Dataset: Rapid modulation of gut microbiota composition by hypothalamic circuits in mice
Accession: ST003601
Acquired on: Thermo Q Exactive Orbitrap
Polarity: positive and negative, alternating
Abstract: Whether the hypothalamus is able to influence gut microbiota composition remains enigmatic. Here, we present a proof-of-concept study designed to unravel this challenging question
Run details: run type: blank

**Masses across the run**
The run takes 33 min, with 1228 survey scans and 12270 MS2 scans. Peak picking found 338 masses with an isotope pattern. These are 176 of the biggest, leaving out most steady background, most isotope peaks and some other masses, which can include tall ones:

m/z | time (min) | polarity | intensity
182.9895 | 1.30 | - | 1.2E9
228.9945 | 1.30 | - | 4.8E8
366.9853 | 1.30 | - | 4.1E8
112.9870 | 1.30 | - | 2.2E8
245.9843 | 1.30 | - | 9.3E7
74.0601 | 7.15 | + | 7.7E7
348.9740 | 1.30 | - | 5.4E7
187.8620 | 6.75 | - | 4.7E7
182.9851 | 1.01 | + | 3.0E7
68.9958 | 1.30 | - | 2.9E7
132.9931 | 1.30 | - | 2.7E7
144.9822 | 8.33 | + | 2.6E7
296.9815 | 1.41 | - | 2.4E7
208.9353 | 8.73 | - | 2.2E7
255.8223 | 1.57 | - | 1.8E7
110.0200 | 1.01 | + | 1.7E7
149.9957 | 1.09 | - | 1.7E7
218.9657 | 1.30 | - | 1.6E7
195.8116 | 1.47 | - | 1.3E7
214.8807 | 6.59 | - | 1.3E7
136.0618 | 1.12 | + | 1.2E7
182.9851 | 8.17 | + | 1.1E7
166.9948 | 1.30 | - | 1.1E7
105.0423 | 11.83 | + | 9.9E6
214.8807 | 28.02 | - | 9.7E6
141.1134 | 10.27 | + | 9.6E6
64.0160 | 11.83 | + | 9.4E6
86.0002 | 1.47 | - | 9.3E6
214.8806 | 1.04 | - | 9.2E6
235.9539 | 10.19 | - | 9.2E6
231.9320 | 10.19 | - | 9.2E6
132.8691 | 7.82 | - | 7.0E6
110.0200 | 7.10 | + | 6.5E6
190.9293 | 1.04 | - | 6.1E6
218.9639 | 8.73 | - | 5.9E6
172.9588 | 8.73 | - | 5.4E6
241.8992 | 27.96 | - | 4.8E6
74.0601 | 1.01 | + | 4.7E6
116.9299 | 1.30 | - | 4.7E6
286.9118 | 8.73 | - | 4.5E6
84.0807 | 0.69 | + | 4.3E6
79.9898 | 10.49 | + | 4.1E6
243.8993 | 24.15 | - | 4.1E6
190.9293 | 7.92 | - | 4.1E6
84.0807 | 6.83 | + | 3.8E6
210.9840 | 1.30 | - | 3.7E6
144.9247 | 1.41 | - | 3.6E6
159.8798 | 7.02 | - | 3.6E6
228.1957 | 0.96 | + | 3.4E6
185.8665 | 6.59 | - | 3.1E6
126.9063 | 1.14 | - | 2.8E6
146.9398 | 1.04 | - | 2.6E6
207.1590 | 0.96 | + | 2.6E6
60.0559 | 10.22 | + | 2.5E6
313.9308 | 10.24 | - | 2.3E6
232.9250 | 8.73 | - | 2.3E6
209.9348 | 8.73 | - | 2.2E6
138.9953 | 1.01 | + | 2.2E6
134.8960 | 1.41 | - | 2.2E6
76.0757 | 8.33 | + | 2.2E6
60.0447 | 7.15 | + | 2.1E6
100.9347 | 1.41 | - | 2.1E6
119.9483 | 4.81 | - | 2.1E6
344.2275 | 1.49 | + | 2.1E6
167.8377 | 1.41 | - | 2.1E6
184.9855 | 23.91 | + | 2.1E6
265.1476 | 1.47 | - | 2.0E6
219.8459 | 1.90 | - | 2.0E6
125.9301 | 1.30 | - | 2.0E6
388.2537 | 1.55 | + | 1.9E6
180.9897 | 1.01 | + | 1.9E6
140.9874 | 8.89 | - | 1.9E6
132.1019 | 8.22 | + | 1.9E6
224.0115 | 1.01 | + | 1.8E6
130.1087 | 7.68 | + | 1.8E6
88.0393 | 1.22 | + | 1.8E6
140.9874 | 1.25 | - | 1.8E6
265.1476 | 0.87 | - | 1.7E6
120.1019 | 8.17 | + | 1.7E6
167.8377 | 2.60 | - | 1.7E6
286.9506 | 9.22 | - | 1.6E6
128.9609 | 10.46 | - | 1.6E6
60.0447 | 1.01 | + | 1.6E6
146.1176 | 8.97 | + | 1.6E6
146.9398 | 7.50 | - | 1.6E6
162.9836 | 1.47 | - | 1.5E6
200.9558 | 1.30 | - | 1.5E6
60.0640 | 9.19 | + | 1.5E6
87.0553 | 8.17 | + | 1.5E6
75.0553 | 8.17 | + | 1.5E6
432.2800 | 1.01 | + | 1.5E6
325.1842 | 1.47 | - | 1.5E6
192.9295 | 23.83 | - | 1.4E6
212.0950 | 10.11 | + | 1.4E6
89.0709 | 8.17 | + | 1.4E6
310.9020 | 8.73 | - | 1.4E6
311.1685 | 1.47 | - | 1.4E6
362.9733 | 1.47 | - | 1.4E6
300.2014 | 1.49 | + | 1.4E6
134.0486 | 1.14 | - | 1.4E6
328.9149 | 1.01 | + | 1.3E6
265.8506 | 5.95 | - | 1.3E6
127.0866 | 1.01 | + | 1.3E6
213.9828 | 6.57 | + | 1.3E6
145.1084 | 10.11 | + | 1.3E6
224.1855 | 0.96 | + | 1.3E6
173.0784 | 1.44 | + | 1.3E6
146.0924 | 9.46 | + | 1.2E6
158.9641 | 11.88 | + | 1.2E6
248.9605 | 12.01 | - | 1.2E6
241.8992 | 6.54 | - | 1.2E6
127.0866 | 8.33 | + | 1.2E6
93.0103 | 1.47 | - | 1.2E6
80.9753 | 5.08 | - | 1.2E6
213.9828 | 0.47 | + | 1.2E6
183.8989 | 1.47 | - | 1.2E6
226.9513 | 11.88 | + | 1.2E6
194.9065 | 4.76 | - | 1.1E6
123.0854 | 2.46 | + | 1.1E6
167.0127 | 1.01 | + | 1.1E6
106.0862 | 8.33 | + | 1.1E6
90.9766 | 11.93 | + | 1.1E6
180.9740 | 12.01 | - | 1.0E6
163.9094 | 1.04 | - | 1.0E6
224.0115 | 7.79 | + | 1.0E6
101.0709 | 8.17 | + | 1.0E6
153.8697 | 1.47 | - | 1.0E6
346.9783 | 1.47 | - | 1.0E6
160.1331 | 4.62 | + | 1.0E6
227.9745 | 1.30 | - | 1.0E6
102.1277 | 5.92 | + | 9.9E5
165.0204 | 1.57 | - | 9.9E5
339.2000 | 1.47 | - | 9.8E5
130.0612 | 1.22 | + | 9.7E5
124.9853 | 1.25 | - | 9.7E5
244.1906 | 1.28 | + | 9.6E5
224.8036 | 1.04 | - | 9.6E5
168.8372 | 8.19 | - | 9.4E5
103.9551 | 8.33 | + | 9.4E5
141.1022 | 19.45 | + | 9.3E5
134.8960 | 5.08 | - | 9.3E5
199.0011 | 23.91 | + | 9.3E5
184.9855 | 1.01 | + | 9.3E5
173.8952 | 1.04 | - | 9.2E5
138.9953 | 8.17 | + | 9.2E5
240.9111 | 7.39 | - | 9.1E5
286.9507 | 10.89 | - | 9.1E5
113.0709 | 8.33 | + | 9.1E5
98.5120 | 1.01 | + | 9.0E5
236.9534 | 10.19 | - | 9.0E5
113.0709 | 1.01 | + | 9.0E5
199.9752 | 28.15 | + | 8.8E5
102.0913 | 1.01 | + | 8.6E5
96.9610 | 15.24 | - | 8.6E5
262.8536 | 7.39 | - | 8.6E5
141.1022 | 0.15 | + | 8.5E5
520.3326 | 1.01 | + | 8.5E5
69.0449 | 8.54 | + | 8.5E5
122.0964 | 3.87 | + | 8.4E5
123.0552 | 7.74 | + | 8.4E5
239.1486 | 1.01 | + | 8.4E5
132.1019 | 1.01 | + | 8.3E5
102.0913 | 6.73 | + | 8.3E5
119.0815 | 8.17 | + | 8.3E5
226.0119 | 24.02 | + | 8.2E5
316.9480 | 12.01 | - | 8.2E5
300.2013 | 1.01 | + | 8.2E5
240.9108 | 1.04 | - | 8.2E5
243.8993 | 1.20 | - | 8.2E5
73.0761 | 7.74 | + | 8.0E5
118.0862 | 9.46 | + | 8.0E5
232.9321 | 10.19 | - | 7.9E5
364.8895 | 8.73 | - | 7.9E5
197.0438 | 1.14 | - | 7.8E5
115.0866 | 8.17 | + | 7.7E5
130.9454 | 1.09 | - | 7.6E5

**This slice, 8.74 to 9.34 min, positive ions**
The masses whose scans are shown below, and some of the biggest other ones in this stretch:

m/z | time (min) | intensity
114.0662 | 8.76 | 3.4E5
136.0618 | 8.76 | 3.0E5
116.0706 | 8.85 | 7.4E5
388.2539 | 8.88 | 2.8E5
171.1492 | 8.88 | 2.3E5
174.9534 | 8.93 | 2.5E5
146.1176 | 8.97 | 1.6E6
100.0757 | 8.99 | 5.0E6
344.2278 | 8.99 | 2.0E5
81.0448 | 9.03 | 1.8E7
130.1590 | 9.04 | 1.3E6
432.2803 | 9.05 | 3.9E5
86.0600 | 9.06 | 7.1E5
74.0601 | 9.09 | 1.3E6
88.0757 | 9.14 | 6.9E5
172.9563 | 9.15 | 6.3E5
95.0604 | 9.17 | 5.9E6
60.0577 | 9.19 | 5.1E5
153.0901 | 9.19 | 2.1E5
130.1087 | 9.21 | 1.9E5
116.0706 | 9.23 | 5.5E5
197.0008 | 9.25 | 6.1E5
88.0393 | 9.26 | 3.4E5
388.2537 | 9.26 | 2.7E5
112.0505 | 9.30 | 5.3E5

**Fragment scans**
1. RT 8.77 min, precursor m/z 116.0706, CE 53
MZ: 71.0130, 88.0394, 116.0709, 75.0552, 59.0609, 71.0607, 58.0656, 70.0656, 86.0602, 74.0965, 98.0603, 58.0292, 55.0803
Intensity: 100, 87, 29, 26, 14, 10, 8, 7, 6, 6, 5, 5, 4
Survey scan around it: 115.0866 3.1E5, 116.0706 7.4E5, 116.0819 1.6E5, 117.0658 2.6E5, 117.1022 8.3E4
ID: C5H10NO2+; most likely C5H9NO2 as [M+H]+. No structure assigned.
Peaks: m/z 116.0709 C5H10NO2+ (precursor) | m/z 98.0603 C5H8NO+ | m/z 88.0394 C3H6NO2+ | m/z 86.0602 C4H8NO+ | m/z 71.0130 C3H3O2+ | m/z 70.0656 C4H8N+ | m/z 58.0656 C3H8N+ | m/z 58.0292 C2H4NO+
Chance of each structure for C5H9NO2 [M+H]+: 3-ethoxyprop-2-enamide, CCOC=CC(N)=O (0.10) | not listed (0.90)

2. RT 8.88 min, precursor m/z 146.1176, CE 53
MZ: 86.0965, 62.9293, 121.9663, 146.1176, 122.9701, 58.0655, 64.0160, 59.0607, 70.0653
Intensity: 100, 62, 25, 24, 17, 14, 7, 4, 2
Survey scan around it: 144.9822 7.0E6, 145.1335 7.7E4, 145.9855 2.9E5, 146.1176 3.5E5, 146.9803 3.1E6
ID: The ion is C7H16NO2+.
Peaks: m/z 146.1176 C7H16NO2+ (precursor) | m/z 86.0965 C5H12N+ | m/z 58.0655 C3H8N+

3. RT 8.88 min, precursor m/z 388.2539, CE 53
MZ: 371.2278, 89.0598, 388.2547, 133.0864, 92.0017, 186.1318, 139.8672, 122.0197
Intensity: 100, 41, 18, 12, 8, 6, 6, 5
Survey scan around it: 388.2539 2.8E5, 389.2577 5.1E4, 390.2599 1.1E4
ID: [M+NH4]+ of C16H34O9: Octaethylene glycol, OCCOCCOCCOCCOCCOCCOCCOCCO, or an isomer much like it. Likely class: Organooxygen compounds.
Peaks: m/z 388.2547 C16H38NO9+ (precursor) | m/z 371.2278 C16H35O9+ | m/z 133.0864 C6H13O3+ | m/z 89.0598 C4H9O2+
Chance of each structure for C16H34O9 [M+NH4]+: Octaethylene glycol, OCCOCCOCCOCCOCCOCCOCCOCCO (0.44) | not listed (0.56)

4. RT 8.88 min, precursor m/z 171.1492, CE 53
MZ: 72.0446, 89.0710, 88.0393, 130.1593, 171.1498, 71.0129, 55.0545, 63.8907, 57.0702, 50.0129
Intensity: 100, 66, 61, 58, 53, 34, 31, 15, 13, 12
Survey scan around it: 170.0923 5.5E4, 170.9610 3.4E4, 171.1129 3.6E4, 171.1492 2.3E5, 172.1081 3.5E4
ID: C9H19N2O+; most likely C9H18N2O as [M+H]+. No structure assigned.
Peaks: m/z 171.1498 C9H19N2O+ (precursor) | m/z 89.0710 C3H9N2O+ | m/z 72.0446 C3H6NO+ | m/z 57.0702 C4H9+ | m/z 55.0545 C4H7+
Chance of each structure for C9H18N2O [M+H]+: 3-Cyclohexyl-1,1-dimethylurea, CN(C)C(=O)NC1CCCCC1 (0.25) | not listed (0.75)

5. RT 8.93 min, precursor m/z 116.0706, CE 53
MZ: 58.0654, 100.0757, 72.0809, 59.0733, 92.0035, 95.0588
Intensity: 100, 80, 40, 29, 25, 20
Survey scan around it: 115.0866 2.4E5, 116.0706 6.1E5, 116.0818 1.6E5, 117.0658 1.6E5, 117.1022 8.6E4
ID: The ion is C5H10NO2+.
Peaks: m/z 72.0809 C4H10N+ | m/z 58.0654 C3H8N+
Chance of each structure for C5H10NO2 [M]+: C[N+](C)(C)C(=O)C=O (in silico) (0.08) | C[N+](C)(C)C1OC1=O (in silico) (0.03) | not listed (0.89)

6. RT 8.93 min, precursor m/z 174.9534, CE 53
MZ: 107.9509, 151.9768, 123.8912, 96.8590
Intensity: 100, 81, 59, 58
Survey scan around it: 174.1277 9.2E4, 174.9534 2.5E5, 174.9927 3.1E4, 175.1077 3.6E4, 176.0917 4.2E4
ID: Likely inorganic or metal-containing ion.

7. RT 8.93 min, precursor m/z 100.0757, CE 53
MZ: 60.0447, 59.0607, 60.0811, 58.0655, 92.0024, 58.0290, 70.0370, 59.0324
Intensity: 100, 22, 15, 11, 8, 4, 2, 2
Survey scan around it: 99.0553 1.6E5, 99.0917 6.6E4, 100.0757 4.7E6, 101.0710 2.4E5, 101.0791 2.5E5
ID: The ion is C5H10NO+.
Peaks: m/z 60.0447 C2H6NO+ | m/z 58.0655 C3H8N+ | m/z 58.0290 C2H4NO+

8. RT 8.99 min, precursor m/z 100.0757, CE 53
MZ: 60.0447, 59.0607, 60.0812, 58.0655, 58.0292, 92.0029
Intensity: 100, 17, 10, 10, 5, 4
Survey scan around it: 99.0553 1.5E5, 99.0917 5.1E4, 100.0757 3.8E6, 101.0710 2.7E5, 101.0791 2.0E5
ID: The ion is C5H10NO+.
Peaks: m/z 60.0447 C2H6NO+ | m/z 58.0655 C3H8N+ | m/z 58.0292 C2H4NO+

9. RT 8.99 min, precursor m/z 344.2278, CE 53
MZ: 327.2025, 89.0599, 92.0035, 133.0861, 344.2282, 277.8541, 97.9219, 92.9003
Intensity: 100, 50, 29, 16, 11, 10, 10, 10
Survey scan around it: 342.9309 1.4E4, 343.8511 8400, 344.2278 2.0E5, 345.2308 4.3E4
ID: heptaethylene glycol, OCCOCCOCCOCCOCCOCCOCCO; C14H30O8, [M+NH4]+. No standard was run. Likely class: Organooxygen compounds.
Peaks: m/z 344.2282 C14H34NO8+ (precursor) | m/z 327.2025 C14H31O8+ | m/z 133.0861 C6H13O3+ from *CCOCCOCCO | m/z 89.0599 C4H9O2+ from *CCOCCO
Chance of each structure for C14H30O8 [M+NH4]+: heptaethylene glycol, OCCOCCOCCOCCOCCOCCOCCO (0.93) | not listed (0.07)

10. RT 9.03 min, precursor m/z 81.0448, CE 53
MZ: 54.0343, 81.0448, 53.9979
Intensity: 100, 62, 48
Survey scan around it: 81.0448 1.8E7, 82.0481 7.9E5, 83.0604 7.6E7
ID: C4H5N2+; most likely C4H4N2 as [M+H]+. No structure assigned.
Peaks: m/z 81.0448 C4H5N2+ (precursor) | m/z 54.0343 C3H4N+

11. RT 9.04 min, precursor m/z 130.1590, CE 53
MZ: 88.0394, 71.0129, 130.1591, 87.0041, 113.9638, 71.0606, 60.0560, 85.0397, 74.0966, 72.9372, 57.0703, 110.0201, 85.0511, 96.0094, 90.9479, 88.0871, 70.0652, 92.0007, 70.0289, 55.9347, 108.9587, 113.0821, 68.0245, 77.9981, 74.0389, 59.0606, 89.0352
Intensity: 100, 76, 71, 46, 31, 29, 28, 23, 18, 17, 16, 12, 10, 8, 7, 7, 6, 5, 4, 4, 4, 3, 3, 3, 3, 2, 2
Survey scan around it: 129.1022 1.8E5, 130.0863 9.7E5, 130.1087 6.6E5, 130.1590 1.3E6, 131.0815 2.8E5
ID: The ion is C8H20N+. Much of the strong signal is not assigned to this ion. The spectrum may be mixed.

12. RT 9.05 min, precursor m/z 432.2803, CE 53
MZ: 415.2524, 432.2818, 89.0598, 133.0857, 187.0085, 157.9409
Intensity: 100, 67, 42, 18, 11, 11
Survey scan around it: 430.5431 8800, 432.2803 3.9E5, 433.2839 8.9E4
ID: Best ion formula, uncertain: C18H42NO10+. The call may need more than this one scan.

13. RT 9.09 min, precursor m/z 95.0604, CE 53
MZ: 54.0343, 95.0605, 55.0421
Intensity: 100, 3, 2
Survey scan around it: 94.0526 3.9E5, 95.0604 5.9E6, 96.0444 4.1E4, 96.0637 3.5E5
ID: The ion is C5H7N2+.
Peaks: m/z 95.0605 C5H7N2+ (precursor) | m/z 54.0343 C3H4N+

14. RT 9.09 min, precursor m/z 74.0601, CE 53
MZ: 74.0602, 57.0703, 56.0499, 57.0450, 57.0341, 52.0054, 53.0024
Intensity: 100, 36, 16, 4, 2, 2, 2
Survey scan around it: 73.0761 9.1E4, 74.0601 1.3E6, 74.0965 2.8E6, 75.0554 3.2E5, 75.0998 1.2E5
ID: C3H8NO+; most likely C3H7NO as [M+H]+. No structure assigned. The spectrum may be mixed.

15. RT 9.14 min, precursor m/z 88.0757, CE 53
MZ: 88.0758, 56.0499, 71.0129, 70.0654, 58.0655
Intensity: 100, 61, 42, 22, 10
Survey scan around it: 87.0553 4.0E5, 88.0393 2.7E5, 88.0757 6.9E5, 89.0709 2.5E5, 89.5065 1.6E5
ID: C4H10NO+; most likely C4H9NO as [M+H]+. No structure assigned.
Peaks: m/z 88.0758 C4H10NO+ (precursor) | m/z 70.0654 C4H8N+ | m/z 58.0655 C3H8N+ | m/z 56.0499 C3H6N+
Chance of each structure for C4H9NO [M+H]+: 2-(1-Aziridinyl)ethanol, OCCN1CC1 (0.23) | Morpholine, C1COCCN1 (0.06) | butanal oxime, CCCC=NO (0.05) | N-butan-2-ylidenehydroxylamine, CCC(C)=NO (0.04) | 2-methylpropanal oxime, CC(C)C=NO (0.04) | not listed (0.58)

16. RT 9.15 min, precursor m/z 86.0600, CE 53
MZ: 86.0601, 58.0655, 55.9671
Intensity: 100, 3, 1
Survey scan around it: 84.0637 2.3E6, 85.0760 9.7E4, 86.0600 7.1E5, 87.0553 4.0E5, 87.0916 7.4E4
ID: The ion is C4H8NO+. This ion alone may not settle the call.
Peaks: m/z 86.0601 C4H8NO+ (precursor) | m/z 58.0655 C3H8N+

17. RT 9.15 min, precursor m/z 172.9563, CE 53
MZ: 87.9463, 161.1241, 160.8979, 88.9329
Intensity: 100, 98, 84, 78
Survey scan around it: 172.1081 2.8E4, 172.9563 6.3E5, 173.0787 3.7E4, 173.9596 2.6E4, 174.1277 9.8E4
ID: Likely inorganic or metal-containing ion.

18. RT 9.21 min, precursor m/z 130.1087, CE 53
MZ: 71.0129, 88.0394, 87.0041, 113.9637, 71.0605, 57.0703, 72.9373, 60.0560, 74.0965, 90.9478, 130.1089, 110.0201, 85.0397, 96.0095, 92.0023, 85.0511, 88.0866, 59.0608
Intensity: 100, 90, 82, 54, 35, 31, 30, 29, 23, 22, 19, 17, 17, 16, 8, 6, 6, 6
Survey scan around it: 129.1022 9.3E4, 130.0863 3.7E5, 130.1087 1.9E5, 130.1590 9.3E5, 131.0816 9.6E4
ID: C4H12N5+; most likely C4H11N5 as [M+H]+. No structure assigned. Much of the strong signal is not assigned to this ion. The spectrum may be mixed.

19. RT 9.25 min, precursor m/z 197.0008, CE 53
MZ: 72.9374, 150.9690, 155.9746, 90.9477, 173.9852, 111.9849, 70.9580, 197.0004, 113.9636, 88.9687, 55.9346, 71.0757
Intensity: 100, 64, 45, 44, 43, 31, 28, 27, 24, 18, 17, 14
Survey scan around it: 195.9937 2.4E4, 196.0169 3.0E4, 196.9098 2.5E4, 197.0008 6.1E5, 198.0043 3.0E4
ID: Likely inorganic or metal-containing ion.

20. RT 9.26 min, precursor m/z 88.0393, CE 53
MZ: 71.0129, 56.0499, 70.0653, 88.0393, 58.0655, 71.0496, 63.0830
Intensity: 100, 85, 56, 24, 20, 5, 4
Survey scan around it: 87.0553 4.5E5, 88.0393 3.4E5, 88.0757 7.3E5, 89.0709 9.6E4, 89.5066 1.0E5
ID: The ion is C3H6NO2+. The spectrum may be mixed.

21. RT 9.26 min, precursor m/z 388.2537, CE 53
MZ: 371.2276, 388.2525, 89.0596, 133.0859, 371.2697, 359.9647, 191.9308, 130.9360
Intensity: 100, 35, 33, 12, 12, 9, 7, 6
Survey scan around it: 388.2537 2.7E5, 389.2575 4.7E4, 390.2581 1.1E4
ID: [M+NH4]+ of C16H34O9: Octaethylene glycol, OCCOCCOCCOCCOCCOCCOCCOCCO, or an isomer much like it.
Peaks: m/z 388.2525 C16H38NO9+ (precursor) | m/z 371.2276 C16H35O9+ | m/z 133.0859 C6H13O3+ | m/z 89.0596 C4H9O2+
Chance of each structure for C16H34O9 [M+NH4]+: Octaethylene glycol, OCCOCCOCCOCCOCCOCCOCCOCCO (0.44) | not listed (0.56)

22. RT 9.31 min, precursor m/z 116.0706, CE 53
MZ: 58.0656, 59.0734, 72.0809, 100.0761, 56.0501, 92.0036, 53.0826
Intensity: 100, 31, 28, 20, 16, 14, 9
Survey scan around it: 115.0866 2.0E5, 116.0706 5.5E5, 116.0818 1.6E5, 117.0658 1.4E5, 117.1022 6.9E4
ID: The ion is C5H10NO2+.
Peaks: m/z 72.0809 C4H10N+ | m/z 58.0656 C3H8N+ | m/z 56.0501 C3H6N+
Chance of each structure for C5H10NO2 [M]+: C[N+](C)(C)C(=O)C=O (in silico) (0.09) | C[N+](C)(C)C1OC1=O (in silico) (0.03) | not listed (0.88)

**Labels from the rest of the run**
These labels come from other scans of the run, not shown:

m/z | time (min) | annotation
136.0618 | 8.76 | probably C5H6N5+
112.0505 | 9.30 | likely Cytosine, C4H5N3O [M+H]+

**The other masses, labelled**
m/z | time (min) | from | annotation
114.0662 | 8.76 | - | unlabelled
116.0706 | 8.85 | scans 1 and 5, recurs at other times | probably C5H9NO2 [M+H]+ (perhaps background, or a peak's tail)
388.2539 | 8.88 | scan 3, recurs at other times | Octaethylene glycol or an isomer, C16H34O9 [M+NH4]+, usually a lab contaminant (perhaps background, or a peak's tail)
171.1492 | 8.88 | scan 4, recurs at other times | probably C9H18N2O [M+H]+ (perhaps background, or a peak's tail)
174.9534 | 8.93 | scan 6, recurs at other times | probably an inorganic or metal-containing ion (perhaps background, or a peak's tail)
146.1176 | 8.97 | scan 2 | C7H16NO2+
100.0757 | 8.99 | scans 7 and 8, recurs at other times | C5H10NO+ (perhaps background, or a peak's tail)
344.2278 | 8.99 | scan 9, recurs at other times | heptaethylene glycol, C14H30O8 [M+NH4]+, usually a lab contaminant (perhaps background, or a peak's tail)
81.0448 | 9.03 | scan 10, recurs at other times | probably C4H4N2 [M+H]+ (perhaps background, or a peak's tail)
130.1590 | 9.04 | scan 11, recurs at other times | probably C8H20N+ (the spectrum may be mixed) (perhaps background, or a peak's tail)
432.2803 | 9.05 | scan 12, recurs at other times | tentatively C18H42NO10+ (perhaps background, or a peak's tail)
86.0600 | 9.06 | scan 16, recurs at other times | probably C4H8NO+ (perhaps background, or a peak's tail)
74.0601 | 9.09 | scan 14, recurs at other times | probably C3H7NO [M+H]+ (the spectrum may be mixed) (perhaps background, or a peak's tail)
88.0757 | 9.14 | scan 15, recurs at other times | probably C4H9NO [M+H]+ (perhaps background, or a peak's tail)
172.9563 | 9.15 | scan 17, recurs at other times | probably an inorganic or metal-containing ion (perhaps background, or a peak's tail)
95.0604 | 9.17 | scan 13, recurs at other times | C5H7N2+ (perhaps background, or a peak's tail)
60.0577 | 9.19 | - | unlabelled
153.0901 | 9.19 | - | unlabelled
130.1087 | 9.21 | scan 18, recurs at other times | probably C4H11N5 [M+H]+ (the spectrum may be mixed) (perhaps background, or a peak's tail)
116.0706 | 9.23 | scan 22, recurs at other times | C5H10NO2+ (perhaps background, or a peak's tail)
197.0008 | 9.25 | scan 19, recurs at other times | probably an inorganic or metal-containing ion (perhaps background, or a peak's tail)
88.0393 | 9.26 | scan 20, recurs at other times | probably C3H6NO2+ (the spectrum may be mixed) (perhaps background, or a peak's tail)
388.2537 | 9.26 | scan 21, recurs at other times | Octaethylene glycol or an isomer, C16H34O9 [M+NH4]+, usually a lab contaminant (perhaps background, or a peak's tail)